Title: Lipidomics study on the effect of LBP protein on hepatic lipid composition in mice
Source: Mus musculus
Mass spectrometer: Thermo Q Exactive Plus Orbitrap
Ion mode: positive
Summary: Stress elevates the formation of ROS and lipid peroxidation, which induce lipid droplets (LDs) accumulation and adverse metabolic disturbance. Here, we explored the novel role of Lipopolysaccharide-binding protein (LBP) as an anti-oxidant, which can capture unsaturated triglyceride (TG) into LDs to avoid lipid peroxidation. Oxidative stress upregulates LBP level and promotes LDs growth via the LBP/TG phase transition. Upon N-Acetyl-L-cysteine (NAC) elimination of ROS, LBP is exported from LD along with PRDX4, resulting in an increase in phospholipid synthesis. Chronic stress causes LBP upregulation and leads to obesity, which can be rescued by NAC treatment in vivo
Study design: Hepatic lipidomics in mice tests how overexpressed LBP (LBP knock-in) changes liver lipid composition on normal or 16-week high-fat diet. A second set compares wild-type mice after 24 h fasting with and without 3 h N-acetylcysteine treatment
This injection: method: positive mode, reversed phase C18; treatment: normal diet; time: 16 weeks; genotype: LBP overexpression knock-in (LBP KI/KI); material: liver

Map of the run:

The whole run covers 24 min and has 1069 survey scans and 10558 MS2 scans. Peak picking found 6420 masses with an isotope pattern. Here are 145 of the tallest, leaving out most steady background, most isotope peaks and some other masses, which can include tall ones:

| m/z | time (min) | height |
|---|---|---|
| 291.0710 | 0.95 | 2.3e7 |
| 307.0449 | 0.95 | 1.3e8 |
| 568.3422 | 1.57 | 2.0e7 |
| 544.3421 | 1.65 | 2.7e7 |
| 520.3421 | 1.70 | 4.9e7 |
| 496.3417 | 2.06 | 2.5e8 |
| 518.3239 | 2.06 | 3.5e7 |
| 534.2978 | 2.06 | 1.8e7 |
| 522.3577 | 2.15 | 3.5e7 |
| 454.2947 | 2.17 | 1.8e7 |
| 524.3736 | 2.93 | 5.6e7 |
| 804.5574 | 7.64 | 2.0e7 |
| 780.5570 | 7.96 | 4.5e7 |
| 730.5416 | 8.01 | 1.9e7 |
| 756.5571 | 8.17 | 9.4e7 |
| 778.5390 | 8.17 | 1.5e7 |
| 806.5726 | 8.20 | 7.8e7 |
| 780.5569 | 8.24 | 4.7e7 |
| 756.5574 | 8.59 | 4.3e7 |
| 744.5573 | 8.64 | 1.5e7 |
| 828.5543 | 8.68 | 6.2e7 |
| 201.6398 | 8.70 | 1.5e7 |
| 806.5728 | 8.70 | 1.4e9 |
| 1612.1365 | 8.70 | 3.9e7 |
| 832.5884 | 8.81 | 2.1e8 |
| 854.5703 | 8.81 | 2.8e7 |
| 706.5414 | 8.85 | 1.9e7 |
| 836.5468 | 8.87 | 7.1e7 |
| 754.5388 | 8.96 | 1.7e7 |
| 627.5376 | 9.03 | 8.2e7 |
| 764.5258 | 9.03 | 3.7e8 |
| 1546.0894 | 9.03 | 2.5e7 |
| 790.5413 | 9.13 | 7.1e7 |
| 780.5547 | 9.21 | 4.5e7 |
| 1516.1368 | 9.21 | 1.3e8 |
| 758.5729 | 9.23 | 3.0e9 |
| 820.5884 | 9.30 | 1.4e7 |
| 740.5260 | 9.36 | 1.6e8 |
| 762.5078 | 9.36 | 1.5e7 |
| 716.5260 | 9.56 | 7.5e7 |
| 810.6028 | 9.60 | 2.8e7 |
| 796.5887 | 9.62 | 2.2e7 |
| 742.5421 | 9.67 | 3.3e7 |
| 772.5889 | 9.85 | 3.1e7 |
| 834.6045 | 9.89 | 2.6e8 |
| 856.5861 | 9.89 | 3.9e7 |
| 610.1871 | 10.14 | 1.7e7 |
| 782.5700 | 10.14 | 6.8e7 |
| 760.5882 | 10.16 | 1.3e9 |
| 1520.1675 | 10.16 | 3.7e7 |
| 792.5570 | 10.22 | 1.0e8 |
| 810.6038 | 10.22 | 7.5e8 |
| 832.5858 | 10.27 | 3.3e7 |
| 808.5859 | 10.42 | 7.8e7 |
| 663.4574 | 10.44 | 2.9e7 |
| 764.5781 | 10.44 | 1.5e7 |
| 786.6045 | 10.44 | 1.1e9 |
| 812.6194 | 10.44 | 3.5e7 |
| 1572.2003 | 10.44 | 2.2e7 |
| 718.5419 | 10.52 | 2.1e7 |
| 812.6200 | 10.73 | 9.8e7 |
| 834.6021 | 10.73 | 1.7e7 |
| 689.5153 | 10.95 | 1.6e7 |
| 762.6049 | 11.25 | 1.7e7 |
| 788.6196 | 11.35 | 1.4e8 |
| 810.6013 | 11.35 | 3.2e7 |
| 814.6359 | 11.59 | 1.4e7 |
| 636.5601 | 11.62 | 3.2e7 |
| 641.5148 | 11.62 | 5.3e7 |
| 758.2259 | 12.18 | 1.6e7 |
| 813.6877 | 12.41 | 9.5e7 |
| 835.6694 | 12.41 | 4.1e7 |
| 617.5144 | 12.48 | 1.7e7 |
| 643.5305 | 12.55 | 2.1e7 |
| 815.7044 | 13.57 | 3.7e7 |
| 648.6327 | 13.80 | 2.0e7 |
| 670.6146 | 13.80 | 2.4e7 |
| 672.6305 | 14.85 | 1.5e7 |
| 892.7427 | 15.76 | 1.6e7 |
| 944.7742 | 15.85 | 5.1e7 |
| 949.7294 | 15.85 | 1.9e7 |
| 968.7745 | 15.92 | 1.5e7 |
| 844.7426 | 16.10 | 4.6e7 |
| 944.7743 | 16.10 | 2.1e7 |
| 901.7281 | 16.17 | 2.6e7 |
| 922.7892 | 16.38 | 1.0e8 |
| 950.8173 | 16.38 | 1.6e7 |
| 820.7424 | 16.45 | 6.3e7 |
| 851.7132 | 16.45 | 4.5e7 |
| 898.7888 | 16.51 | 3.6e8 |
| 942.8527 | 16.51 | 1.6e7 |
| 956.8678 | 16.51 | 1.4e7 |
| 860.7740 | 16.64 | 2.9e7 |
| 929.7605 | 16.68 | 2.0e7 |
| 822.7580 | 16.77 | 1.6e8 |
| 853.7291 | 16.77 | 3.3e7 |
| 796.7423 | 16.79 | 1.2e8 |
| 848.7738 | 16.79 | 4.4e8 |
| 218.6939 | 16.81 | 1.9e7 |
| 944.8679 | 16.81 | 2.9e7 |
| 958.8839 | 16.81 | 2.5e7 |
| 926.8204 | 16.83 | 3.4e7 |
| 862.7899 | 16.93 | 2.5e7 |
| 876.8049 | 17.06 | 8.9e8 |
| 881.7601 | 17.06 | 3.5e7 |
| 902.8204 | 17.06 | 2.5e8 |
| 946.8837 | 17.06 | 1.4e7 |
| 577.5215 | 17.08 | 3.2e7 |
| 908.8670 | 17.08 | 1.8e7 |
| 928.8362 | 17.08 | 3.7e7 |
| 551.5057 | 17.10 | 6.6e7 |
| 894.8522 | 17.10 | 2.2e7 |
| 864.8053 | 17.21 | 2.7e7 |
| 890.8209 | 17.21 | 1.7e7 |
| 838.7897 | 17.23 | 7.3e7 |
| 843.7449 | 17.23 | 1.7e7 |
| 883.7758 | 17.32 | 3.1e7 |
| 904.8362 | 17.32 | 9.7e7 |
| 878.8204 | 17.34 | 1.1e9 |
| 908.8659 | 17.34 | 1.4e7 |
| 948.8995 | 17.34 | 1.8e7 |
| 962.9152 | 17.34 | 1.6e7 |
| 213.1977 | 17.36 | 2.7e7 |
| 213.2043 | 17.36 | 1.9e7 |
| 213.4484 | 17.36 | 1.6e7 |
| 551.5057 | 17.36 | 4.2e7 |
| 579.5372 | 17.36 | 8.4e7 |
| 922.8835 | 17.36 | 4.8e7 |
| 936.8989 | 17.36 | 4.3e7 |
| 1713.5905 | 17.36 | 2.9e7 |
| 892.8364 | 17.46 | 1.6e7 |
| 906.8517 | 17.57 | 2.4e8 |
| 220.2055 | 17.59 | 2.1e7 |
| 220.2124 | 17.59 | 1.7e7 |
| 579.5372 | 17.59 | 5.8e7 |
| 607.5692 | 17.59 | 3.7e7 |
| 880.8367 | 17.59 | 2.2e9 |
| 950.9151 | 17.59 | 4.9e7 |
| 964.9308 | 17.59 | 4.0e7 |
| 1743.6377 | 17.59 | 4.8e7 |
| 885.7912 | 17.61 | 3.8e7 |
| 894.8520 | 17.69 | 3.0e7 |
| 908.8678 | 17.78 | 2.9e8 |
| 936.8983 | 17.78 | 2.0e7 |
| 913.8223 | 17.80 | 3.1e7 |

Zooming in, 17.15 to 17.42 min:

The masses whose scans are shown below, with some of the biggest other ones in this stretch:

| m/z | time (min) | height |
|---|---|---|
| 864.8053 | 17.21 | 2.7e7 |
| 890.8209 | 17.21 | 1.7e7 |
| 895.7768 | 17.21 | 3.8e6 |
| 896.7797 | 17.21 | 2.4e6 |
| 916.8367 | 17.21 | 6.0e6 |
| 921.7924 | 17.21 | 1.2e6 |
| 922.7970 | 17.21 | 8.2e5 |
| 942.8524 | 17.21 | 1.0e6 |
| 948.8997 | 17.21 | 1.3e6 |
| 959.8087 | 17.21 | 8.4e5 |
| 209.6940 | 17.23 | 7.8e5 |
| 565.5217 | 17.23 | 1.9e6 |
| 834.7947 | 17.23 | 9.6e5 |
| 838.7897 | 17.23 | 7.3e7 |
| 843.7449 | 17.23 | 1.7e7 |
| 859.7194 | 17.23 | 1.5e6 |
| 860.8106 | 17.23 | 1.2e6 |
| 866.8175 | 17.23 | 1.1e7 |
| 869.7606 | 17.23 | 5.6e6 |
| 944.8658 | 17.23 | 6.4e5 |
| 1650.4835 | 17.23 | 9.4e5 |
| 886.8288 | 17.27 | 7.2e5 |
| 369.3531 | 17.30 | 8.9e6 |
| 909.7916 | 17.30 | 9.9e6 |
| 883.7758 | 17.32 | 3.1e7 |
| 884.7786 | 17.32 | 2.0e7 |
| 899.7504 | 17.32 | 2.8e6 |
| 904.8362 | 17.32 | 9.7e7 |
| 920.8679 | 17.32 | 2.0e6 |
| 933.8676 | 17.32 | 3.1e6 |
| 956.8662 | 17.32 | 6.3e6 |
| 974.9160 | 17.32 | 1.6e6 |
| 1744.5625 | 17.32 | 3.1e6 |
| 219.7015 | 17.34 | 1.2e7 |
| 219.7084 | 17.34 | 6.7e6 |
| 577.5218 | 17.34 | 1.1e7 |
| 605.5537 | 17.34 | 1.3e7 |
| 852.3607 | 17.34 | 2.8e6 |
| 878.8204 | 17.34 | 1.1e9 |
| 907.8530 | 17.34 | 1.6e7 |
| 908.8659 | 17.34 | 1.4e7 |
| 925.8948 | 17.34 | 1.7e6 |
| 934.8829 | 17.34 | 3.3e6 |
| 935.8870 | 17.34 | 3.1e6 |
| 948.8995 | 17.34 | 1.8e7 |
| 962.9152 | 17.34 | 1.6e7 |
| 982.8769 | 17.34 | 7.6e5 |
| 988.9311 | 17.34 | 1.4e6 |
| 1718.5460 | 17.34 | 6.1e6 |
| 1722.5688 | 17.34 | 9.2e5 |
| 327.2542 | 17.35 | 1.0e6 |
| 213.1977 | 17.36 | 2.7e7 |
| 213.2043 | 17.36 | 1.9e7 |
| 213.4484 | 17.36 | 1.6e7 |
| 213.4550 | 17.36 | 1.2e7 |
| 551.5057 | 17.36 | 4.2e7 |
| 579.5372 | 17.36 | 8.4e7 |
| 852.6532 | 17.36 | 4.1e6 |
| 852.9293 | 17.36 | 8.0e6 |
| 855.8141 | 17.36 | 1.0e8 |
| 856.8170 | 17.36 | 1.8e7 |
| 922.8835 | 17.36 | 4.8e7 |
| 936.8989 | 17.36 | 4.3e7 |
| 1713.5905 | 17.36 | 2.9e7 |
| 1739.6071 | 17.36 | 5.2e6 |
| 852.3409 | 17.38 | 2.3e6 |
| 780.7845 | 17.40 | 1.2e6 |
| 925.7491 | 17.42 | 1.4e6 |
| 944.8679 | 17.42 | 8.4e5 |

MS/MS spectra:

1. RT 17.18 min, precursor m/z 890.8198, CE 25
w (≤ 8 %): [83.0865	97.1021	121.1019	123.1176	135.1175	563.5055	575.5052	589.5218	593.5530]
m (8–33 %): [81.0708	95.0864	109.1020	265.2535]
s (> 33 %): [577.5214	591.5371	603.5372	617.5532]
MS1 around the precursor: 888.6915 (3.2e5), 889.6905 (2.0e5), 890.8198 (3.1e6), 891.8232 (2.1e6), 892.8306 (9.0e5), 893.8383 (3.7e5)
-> Lipid: TG 53:2 (C56H104O6, [M+NH4]+).
Annotated peaks:
  81.0708 C6H9+
  83.0865 C6H11+
  95.0864 C7H11+
  97.1021 C7H13+
  109.1020 C8H13+
  121.1019 C9H13+
  123.1176 C9H15+
  135.1175 C10H15+

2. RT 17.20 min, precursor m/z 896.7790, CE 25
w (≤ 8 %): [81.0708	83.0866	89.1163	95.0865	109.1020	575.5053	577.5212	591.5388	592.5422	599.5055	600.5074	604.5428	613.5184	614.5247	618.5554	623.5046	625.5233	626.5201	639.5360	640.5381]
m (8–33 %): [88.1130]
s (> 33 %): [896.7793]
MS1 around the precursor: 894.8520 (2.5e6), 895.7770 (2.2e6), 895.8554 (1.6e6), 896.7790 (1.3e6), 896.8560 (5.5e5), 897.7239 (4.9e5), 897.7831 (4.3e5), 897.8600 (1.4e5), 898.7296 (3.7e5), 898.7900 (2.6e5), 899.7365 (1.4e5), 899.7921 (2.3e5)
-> Ion formula C56H104NaO6+; adduct and structure open. The selected precursor is its M+1 isotope peak.

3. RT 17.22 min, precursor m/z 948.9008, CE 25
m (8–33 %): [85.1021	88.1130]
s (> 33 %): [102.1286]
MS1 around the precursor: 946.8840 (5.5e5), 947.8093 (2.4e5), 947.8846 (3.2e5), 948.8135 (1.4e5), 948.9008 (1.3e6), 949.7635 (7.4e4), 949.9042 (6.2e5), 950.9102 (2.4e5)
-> Ion formula probably C60H118NO6+.
Annotated peaks:
  85.1021 C6H13+

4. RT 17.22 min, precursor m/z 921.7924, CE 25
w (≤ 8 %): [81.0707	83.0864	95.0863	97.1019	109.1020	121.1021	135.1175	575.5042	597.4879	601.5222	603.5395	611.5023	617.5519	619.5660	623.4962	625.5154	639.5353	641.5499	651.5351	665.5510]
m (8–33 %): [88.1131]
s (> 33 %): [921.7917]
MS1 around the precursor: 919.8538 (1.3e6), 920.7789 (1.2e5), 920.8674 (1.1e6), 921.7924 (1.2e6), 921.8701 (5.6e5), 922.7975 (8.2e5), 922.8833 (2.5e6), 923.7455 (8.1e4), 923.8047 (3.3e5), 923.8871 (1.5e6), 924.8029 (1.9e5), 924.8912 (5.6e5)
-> Ion formula C58H106NaO6+; adduct and structure open. A better scan would help confirm this.

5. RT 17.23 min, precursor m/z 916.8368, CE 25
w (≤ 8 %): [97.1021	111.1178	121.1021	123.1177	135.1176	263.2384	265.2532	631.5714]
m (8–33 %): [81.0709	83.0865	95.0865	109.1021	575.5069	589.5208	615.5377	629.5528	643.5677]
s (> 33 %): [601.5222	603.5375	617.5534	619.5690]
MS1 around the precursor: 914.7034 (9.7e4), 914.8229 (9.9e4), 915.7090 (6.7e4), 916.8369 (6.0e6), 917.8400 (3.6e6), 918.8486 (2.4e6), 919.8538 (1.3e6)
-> [M+NH4]+ of TG 55:3, C58H106O6 (rule-based lipid annotation).
Annotated peaks:
  81.0709 C6H9+
  83.0865 C6H11+
  95.0865 C7H11+
  97.1021 C7H13+
  109.1021 C8H13+
  111.1178 C8H15+
  121.1021 C9H13+
  123.1177 C9H15+
  135.1176 C10H15+
  263.2384 C18H31O+
  575.5069 C37H67O4+
  601.5222 C39H69O4+
  615.5377 C40H71O4+
  617.5534 C40H73O4+
  619.5690 C40H75O4+
  631.5714 C41H75O4+

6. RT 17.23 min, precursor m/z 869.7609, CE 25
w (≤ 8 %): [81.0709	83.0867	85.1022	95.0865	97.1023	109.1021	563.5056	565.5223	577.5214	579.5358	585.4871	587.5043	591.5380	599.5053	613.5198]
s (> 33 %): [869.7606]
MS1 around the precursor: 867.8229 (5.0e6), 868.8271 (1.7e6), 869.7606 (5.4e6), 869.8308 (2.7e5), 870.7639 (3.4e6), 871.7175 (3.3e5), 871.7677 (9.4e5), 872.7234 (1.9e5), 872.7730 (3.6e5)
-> Ion C54H102NaO6+, likely [M+Na]+ of C54H102O6; structure open. Likely class: Glycerolipids.
Annotated peaks:
  81.0709 C6H9+
  83.0867 C6H11+
  85.1022 C6H13+
  95.0865 C7H11+
  97.1023 C7H13+
  109.1021 C8H13+
  563.5056 C34H68NaO4+
  577.5214 C35H70NaO4+
  579.5358 C35H72NaO4+
  587.5043 C36H68NaO4+
  599.5053 C37H68NaO4+
  613.5198 C38H70NaO4+
  869.7606 precursor

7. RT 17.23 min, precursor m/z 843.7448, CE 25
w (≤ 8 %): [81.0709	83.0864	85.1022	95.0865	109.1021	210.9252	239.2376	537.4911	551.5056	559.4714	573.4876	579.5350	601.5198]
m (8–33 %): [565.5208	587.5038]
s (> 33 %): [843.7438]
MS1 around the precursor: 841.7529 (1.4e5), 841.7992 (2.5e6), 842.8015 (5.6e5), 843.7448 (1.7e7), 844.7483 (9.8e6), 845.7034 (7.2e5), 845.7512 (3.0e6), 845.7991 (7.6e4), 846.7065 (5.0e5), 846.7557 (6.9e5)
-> Ion C52H100NaO6+, likely [M+Na]+ of C52H100O6; structure open.
Annotated peaks:
  81.0709 C6H9+
  83.0864 C6H11+
  85.1022 C6H13+
  95.0865 C7H11+
  109.1021 C8H13+
  551.5056 C33H68NaO4+
  565.5208 C34H70NaO4+
  579.5350 C35H72NaO4+
  587.5038 C36H68NaO4+
  601.5198 C37H70NaO4+
  843.7438 precursor

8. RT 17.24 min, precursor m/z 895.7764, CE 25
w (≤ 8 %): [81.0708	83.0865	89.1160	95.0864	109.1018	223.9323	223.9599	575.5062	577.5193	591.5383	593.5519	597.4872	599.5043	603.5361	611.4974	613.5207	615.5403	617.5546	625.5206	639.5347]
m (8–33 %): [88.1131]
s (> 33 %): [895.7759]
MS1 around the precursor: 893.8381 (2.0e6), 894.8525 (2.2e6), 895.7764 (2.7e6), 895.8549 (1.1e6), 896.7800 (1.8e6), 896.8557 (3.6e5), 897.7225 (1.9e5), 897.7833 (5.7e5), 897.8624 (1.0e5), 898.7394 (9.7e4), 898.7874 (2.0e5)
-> Appears at about the same time as scan 1, and the two masses fit one molecule, C56H104O6, as [M+NH4]+ there and [M+Na]+ here. The ion is then C56H104NaO6+.

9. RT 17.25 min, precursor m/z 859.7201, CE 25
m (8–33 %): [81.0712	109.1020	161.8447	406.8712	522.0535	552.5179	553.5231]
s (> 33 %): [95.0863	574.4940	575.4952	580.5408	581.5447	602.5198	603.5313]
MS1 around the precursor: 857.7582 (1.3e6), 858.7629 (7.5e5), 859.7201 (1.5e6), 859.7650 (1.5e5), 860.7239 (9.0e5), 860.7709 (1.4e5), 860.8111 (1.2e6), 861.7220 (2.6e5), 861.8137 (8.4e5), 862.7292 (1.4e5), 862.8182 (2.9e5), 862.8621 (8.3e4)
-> Comes out with scan 7, and the two masses fit one molecule, C52H100O6, as [M+Na]+ there and [M+K]+ here. That would make the ion C52H100KO6+.

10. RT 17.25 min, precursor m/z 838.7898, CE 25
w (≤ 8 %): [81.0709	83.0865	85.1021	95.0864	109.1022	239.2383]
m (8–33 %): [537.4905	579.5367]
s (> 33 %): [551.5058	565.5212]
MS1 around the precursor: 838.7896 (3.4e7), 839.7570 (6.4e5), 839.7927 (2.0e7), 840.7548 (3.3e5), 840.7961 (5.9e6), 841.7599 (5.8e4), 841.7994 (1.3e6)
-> Elutes with scan 7, and together they fit one molecule, C52H100O6, as [M+Na]+ there and [M+NH4]+ here. Level 3: TG 49:0 | C52H100O6 | [M+NH4]+.
Annotated peaks:
  81.0709 C6H9+
  83.0865 C6H11+
  85.1021 C6H13+
  95.0864 C7H11+
  109.1022 C8H13+
  239.2383 C16H31O+
  537.4905 C34H65O4+

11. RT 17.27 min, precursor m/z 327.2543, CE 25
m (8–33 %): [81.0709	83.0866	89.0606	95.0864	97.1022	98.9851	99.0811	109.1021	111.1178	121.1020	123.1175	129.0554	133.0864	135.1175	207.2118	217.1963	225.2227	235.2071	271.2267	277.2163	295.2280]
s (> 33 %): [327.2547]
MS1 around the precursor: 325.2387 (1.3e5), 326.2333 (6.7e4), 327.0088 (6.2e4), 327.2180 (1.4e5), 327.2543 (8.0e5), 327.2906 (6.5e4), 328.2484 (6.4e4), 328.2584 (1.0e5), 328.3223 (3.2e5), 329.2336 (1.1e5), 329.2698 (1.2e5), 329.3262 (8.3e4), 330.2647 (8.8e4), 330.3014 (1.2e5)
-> Ion formula C19H35O4+; adduct and structure open. A better scan would help confirm this.
Annotated peaks:
  81.0709 C6H9+
  83.0866 C6H11+
  95.0864 C7H11+
  97.1022 C7H13+
  99.0811 C6H11O+
  109.1021 C8H13+
  111.1178 C8H15+
  121.1020 C9H13+
  123.1175 C9H15+
  129.0554 C6H9O3+
  135.1175 C10H15+
  207.2118 C15H27+
  217.1963 C16H25+
  225.2227 C15H29O+
  235.2071 C16H27O+ (loss of C3H8O3)
  327.2547 precursor

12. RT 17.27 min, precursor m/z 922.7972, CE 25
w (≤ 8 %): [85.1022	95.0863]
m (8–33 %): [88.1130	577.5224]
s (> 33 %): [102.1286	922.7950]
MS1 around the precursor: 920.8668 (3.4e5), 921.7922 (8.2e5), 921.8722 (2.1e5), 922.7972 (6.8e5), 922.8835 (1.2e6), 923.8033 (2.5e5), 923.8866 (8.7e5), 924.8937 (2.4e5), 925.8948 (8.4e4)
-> Ion formula C58H106NaO6+; adduct and structure open. The selected precursor is its M+1 isotope peak. The spectrum may be mixed.

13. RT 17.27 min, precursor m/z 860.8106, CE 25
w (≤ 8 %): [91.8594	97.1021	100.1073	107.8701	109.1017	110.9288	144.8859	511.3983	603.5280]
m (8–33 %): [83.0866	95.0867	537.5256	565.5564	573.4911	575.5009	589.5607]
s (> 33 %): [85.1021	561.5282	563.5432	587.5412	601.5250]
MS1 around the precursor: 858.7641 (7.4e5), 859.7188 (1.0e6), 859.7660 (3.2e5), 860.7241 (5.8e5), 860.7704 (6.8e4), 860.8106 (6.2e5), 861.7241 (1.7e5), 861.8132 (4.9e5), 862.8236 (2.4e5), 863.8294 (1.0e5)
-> Ion C55H106NO5+, likely [M+NH4]+ of C55H102O5; structure open. Likely class: Glycerolipids. A better scan would help confirm this. The spectrum may be mixed.
Annotated peaks:
  83.0866 C6H11+
  85.1021 C6H13+
  95.0867 C7H11+
  97.1021 C7H13+
  109.1017 C8H13+
  561.5282 C37H69O3+
  563.5432 C37H71O3+
  589.5607 C39H73O3+

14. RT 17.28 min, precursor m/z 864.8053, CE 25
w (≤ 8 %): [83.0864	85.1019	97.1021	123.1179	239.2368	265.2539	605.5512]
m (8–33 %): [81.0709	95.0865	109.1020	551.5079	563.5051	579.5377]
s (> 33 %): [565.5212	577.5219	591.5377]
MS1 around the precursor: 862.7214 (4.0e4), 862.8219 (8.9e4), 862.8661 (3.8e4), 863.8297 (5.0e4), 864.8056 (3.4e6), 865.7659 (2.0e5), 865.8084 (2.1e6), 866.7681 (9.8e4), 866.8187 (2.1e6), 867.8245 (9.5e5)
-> Appears at about the same time as scan 6, and together they fit one molecule, C54H102O6, as [M+Na]+ there and [M+NH4]+ here. [M+NH4]+ of TG 51:1, C54H102O6 (rule-based lipid annotation).
Annotated peaks:
  81.0709 C6H9+
  83.0864 C6H11+
  85.1019 C6H13+
  95.0865 C7H11+
  97.1021 C7H13+
  109.1020 C8H13+
  123.1179 C9H15+
  265.2539 C18H33O+
  551.5079 C35H67O4+
  577.5219 C37H69O4+
  579.5377 C37H71O4+
  591.5377 C38H71O4+

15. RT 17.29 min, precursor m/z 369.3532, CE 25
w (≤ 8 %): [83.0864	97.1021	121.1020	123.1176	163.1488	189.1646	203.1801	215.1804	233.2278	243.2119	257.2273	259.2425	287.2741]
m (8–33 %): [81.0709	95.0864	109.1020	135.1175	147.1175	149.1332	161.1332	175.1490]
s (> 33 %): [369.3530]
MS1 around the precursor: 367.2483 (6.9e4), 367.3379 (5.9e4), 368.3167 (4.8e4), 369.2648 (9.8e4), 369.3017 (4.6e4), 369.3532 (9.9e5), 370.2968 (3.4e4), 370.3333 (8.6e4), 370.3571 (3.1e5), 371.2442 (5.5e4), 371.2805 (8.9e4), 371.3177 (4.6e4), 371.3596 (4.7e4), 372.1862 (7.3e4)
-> [M+H-H2O]+ of C27H46O; a weak lead is Cholesterol, CC(C)CCCC(C)C1CCC2C3CC=C4CC(O)CCC4(C)C3CCC12C or something close to it. Likely class: Steroids and steroid derivatives.
Annotated peaks:
  81.0709 C6H9+
  83.0864 C6H11+
  95.0864 C7H11+
  97.1021 C7H13+
  109.1020 C8H13+
  121.1020 C9H13+
  123.1176 C9H15+
  135.1175 C10H15+
  147.1175 C11H15+
  149.1332 C11H17+
  161.1332 C12H17+
  163.1488 C12H19+
  175.1490 C13H19+
  189.1646 C14H21+
  215.1804 C16H23+
  233.2278 C17H29+
  243.2119 C18H27+
  369.3530 precursor
Chance of each structure for C27H46O [M+H-H2O]+:
  Cholesterol, CC(C)CCCC(C)C1CCC2C3CC=C4CC(O)CCC4(C)C3CCC12C 0.43
  other 0.57

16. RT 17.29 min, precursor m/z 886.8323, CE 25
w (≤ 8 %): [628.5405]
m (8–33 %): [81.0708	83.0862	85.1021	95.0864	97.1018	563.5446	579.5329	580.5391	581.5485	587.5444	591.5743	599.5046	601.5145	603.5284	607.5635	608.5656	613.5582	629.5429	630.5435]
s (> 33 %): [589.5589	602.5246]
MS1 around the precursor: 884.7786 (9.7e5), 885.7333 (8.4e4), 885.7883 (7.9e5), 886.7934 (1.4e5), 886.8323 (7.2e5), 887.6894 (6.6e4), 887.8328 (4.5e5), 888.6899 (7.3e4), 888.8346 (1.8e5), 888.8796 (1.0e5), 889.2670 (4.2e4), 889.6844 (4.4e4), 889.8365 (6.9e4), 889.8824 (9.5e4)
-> By mass alone: 97.1018 C7H13+, 95.0864 C7H11+, 85.1021 C6H13+, 83.0862 C6H11+, 81.0708 C6H9+.

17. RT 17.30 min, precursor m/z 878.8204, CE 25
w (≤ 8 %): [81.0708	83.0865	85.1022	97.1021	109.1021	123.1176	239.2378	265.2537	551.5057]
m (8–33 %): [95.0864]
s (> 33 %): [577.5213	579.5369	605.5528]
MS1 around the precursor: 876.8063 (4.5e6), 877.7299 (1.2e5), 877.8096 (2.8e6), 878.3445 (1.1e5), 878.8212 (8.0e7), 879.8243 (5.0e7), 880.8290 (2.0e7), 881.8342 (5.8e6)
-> Level 3: TG 52:1 | C55H104O6 | [M+NH4]+.
Annotated peaks:
  81.0708 C6H9+
  83.0865 C6H11+
  85.1022 C6H13+
  95.0864 C7H11+
  97.1021 C7H13+
  109.1021 C8H13+
  123.1176 C9H15+

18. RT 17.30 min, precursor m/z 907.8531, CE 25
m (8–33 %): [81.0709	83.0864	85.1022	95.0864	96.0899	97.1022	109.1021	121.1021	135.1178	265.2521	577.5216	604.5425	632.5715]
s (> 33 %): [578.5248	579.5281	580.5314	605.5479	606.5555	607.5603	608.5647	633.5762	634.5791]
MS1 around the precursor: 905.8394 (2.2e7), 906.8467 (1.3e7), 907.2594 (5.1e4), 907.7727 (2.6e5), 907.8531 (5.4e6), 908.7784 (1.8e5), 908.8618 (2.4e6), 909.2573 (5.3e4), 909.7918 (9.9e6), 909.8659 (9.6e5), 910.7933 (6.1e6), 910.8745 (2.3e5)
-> Ion formula probably C57H112NO6+. Likely class: Glycerolipids. The selected precursor is its M+1 isotope peak.

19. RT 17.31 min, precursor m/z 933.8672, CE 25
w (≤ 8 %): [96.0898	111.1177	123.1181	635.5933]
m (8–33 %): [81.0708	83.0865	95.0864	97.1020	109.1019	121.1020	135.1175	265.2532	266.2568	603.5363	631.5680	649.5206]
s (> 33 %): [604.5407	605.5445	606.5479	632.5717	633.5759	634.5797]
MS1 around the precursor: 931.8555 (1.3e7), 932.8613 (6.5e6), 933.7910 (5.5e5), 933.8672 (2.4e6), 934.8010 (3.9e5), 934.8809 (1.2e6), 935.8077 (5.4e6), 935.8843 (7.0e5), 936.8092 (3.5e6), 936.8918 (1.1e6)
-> By mass alone: 135.1175 C10H15+, 123.1181 C9H15+, 121.1020 C9H13+, 111.1177 C8H15+, 109.1019 C8H13+, 97.1020 C7H13+, 95.0864 C7H11+, 83.0865 C6H11+, 81.0708 C6H9+.

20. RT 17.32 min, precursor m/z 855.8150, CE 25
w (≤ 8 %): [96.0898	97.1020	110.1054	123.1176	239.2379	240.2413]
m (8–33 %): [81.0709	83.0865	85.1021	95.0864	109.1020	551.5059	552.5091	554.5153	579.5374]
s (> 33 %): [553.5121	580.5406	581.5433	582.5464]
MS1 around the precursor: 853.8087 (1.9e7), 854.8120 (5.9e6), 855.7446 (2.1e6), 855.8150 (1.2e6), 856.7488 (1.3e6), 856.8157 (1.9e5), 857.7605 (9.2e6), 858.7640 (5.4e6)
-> Ion formula C52H107N2O6+; adduct and structure open. This ion alone may not settle the call.
Annotated peaks:
  81.0709 C6H9+
  83.0865 C6H11+
  85.1021 C6H13+
  95.0864 C7H11+
  97.1020 C7H13+
  109.1020 C8H13+
  123.1176 C9H15+

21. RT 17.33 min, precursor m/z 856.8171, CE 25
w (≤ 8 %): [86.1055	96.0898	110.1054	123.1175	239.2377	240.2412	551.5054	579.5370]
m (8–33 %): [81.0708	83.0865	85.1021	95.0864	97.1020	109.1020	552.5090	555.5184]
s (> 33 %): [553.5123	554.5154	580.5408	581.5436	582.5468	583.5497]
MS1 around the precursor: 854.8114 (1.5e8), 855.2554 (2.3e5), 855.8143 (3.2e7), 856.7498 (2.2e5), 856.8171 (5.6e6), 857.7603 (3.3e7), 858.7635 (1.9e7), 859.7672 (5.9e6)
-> By mass alone: 123.1175 C9H15+, 109.1020 C8H13+, 97.1020 C7H13+, 95.0864 C7H11+, 85.1021 C6H13+, 83.0865 C6H11+, 81.0708 C6H9+.

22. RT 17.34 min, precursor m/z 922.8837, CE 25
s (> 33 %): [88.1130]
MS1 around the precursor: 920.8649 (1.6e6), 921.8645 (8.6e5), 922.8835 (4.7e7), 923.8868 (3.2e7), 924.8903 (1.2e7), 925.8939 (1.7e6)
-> Ion formula C58H116NO6+; adduct and structure open. Likely class: Glycerolipids. A better scan would help confirm this.

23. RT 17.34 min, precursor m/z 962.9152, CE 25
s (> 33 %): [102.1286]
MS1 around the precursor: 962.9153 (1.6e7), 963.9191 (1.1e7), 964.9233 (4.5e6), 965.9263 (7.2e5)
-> Ion formula probably C61H120NO6+.

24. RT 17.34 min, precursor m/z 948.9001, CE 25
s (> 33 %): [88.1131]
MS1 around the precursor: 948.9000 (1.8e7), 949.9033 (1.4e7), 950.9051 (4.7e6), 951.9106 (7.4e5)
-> Ion formula probably C60H118NO6+. A better scan would help confirm this.

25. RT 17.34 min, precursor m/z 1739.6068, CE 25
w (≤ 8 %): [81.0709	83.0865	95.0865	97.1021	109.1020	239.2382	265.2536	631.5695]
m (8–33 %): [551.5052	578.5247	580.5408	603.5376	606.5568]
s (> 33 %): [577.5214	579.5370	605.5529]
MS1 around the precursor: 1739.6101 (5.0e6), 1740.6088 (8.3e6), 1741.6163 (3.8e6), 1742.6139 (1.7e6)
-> Appears at about the same time as scan 17, and the two masses fit one molecule, C55H104O6, as [M+NH4]+ there and [2M+NH4]+ here. The ion is then C110H212NO12+.

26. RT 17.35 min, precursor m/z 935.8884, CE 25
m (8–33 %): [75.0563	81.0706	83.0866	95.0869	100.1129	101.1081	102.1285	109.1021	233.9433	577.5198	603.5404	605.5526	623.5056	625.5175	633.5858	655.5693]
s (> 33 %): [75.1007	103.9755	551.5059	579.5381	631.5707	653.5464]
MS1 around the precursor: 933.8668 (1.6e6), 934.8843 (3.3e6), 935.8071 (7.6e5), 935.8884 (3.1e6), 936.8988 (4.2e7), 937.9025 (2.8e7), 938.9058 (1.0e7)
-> Ion formula C59H116NO6+; adduct and structure open. The selected precursor is its M+1 isotope peak.

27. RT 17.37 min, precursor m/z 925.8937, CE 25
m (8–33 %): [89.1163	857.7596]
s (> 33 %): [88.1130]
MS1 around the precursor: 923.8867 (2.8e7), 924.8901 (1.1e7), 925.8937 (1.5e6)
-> Ion formula probably C57H117N2O6+. This ion alone may not settle the call.
Annotated peaks:
  88.1130 C5H14N+

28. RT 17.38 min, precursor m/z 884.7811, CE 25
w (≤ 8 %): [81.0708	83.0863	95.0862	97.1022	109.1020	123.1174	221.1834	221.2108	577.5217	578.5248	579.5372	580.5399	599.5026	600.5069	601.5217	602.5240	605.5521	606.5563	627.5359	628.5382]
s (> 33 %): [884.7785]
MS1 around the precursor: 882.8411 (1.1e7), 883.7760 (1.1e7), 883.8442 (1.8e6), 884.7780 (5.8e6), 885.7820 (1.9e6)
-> Ion formula C55H104NaO6+; adduct and structure open. The selected precursor is its M+1 isotope peak.

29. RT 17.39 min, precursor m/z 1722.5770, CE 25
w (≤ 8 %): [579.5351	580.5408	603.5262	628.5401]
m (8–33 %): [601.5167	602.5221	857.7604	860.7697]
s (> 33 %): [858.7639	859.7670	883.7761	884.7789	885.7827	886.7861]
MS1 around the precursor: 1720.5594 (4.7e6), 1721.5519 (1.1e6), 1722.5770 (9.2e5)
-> Ion formula probably C110H209O12+. This ion alone may not settle the call. Much of the strong signal is not assigned to this ion.

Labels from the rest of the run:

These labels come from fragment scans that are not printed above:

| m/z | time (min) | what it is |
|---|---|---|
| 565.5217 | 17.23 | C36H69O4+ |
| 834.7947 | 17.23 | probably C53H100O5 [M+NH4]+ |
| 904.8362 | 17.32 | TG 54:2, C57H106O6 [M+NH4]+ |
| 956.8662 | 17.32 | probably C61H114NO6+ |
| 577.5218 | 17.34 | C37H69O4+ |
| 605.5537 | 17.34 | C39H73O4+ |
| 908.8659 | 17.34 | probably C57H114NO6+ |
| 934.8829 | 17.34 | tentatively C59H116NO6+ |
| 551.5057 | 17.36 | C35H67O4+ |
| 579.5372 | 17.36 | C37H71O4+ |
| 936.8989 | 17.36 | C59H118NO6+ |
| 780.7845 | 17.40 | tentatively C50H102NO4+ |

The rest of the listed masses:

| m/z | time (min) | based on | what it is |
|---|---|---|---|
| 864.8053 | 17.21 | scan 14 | TG 51:1, C54H102O6 [M+NH4]+ |
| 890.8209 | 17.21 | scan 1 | TG 53:2, C56H104O6 [M+NH4]+ |
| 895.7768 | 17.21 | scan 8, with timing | probably [M+Na]+ of the molecule that gives 890.8209 (TG 53:2) |
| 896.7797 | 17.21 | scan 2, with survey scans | probably an isotope peak of 895.7768 |
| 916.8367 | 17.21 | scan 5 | TG 55:3, C58H106O6 [M+NH4]+ |
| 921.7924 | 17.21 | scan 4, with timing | probably [M+Na]+ of the molecule that gives 916.8367 (TG 55:3) |
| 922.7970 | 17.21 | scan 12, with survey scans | probably an isotope peak of 921.7924 |
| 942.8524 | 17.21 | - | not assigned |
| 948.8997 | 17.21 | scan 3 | tentatively C60H118NO6+ |
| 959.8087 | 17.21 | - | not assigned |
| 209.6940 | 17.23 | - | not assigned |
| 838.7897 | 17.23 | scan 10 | TG 49:0, C52H100O6 [M+NH4]+ |
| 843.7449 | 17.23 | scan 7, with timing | probably [M+Na]+ of the molecule that gives 838.7897 (TG 49:0) |
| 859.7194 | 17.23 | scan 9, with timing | probably [M+K]+ of the molecule that gives 838.7897 (TG 49:0) |
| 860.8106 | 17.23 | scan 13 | probably C55H102O5 [M+NH4]+ (the spectrum may be mixed) |
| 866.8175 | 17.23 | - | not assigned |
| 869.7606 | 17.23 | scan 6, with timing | probably [M+Na]+ of the molecule that gives 864.8053 (TG 51:1) |
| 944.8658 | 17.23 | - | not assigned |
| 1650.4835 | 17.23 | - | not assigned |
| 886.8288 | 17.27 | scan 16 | not assigned |
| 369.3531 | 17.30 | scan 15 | tentatively Cholesterol or an isomer, C27H46O [M+H-H2O]+ |
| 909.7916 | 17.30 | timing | probably [M+Na]+ of the molecule that gives 904.8362 (TG 54:2) |
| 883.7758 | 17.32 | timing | probably [M+Na]+ of the molecule that gives 878.8204 (TG 52:1) |
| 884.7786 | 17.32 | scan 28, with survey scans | probably an isotope peak of 883.7758 |
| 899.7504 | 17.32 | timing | probably [M+K]+ of the molecule that gives 878.8204 (TG 52:1) |
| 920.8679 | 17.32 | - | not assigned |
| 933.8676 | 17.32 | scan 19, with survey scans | probably an isotope peak of 930.8521 |
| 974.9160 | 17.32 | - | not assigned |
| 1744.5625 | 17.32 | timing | probably [2M+Na]+ of the molecule that gives 878.8204 (TG 52:1) |
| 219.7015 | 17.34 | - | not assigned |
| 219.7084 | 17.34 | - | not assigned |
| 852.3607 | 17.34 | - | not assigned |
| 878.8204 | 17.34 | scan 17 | TG 52:1, C55H104O6 [M+NH4]+ |
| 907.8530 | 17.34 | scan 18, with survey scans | probably an isotope peak of 904.8362 |
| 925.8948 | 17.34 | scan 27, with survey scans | probably an isotope peak of 922.8835, and not the ion that its scan alone suggests |
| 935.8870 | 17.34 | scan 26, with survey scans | probably an isotope peak of 934.8829 |
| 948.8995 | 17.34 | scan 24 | tentatively C60H118NO6+ |
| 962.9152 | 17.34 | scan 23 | tentatively C61H120NO6+ |
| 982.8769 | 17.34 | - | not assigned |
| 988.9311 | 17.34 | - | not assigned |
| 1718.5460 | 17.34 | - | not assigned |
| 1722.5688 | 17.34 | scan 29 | tentatively C110H209O12+ (the spectrum may be mixed) |
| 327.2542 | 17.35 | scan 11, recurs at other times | probably C19H35O4+ (perhaps background, or a peak's tail) |
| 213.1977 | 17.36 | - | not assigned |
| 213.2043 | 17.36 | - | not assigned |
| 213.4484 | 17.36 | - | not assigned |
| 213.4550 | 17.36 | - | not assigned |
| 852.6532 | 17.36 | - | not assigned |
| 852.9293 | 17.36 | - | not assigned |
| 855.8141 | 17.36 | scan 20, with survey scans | probably an isotope peak of 852.8053, and not the ion that its scan alone suggests |
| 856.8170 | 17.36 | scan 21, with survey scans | probably an isotope peak of 852.8053 |
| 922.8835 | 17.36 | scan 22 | probably C58H116NO6+ |
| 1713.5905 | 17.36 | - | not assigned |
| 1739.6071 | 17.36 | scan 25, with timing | probably [2M+NH4]+ of the molecule that gives 878.8204 (TG 52:1) |
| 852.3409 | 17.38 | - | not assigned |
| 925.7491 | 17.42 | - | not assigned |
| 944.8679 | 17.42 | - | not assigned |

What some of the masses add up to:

- At 17.21 min, 2 masses probably come from one molecule, TG 51:1 (C54H102O6): 864.8053 [M+NH4]+ and 869.7606 [M+Na]+.
- At 17.21 min, 2 masses probably come from one molecule, TG 53:2 (C56H104O6): 890.8209 [M+NH4]+ and 895.7768 [M+Na]+.
- At 17.21 min, 2 masses probably come from one molecule, TG 55:3 (C58H106O6): 916.8367 [M+NH4]+ and 921.7924 [M+Na]+.
- At 17.23 min, 3 masses probably come from one molecule, TG 49:0 (C52H100O6): 838.7897 [M+NH4]+, 843.7449 [M+Na]+ and 859.7194 [M+K]+.
- At 17.32 min, 2 masses probably come from one molecule, TG 54:2 (C57H106O6): 904.8362 [M+NH4]+ and 909.7916 [M+Na]+.
- At 17.34 min, 5 masses probably come from one molecule, TG 52:1 (C55H104O6): 878.8204 [M+NH4]+, 883.7758 [M+Na]+, 899.7504 [M+K]+, 1744.5625 [2M+Na]+ and 1739.6071 [2M+NH4]+.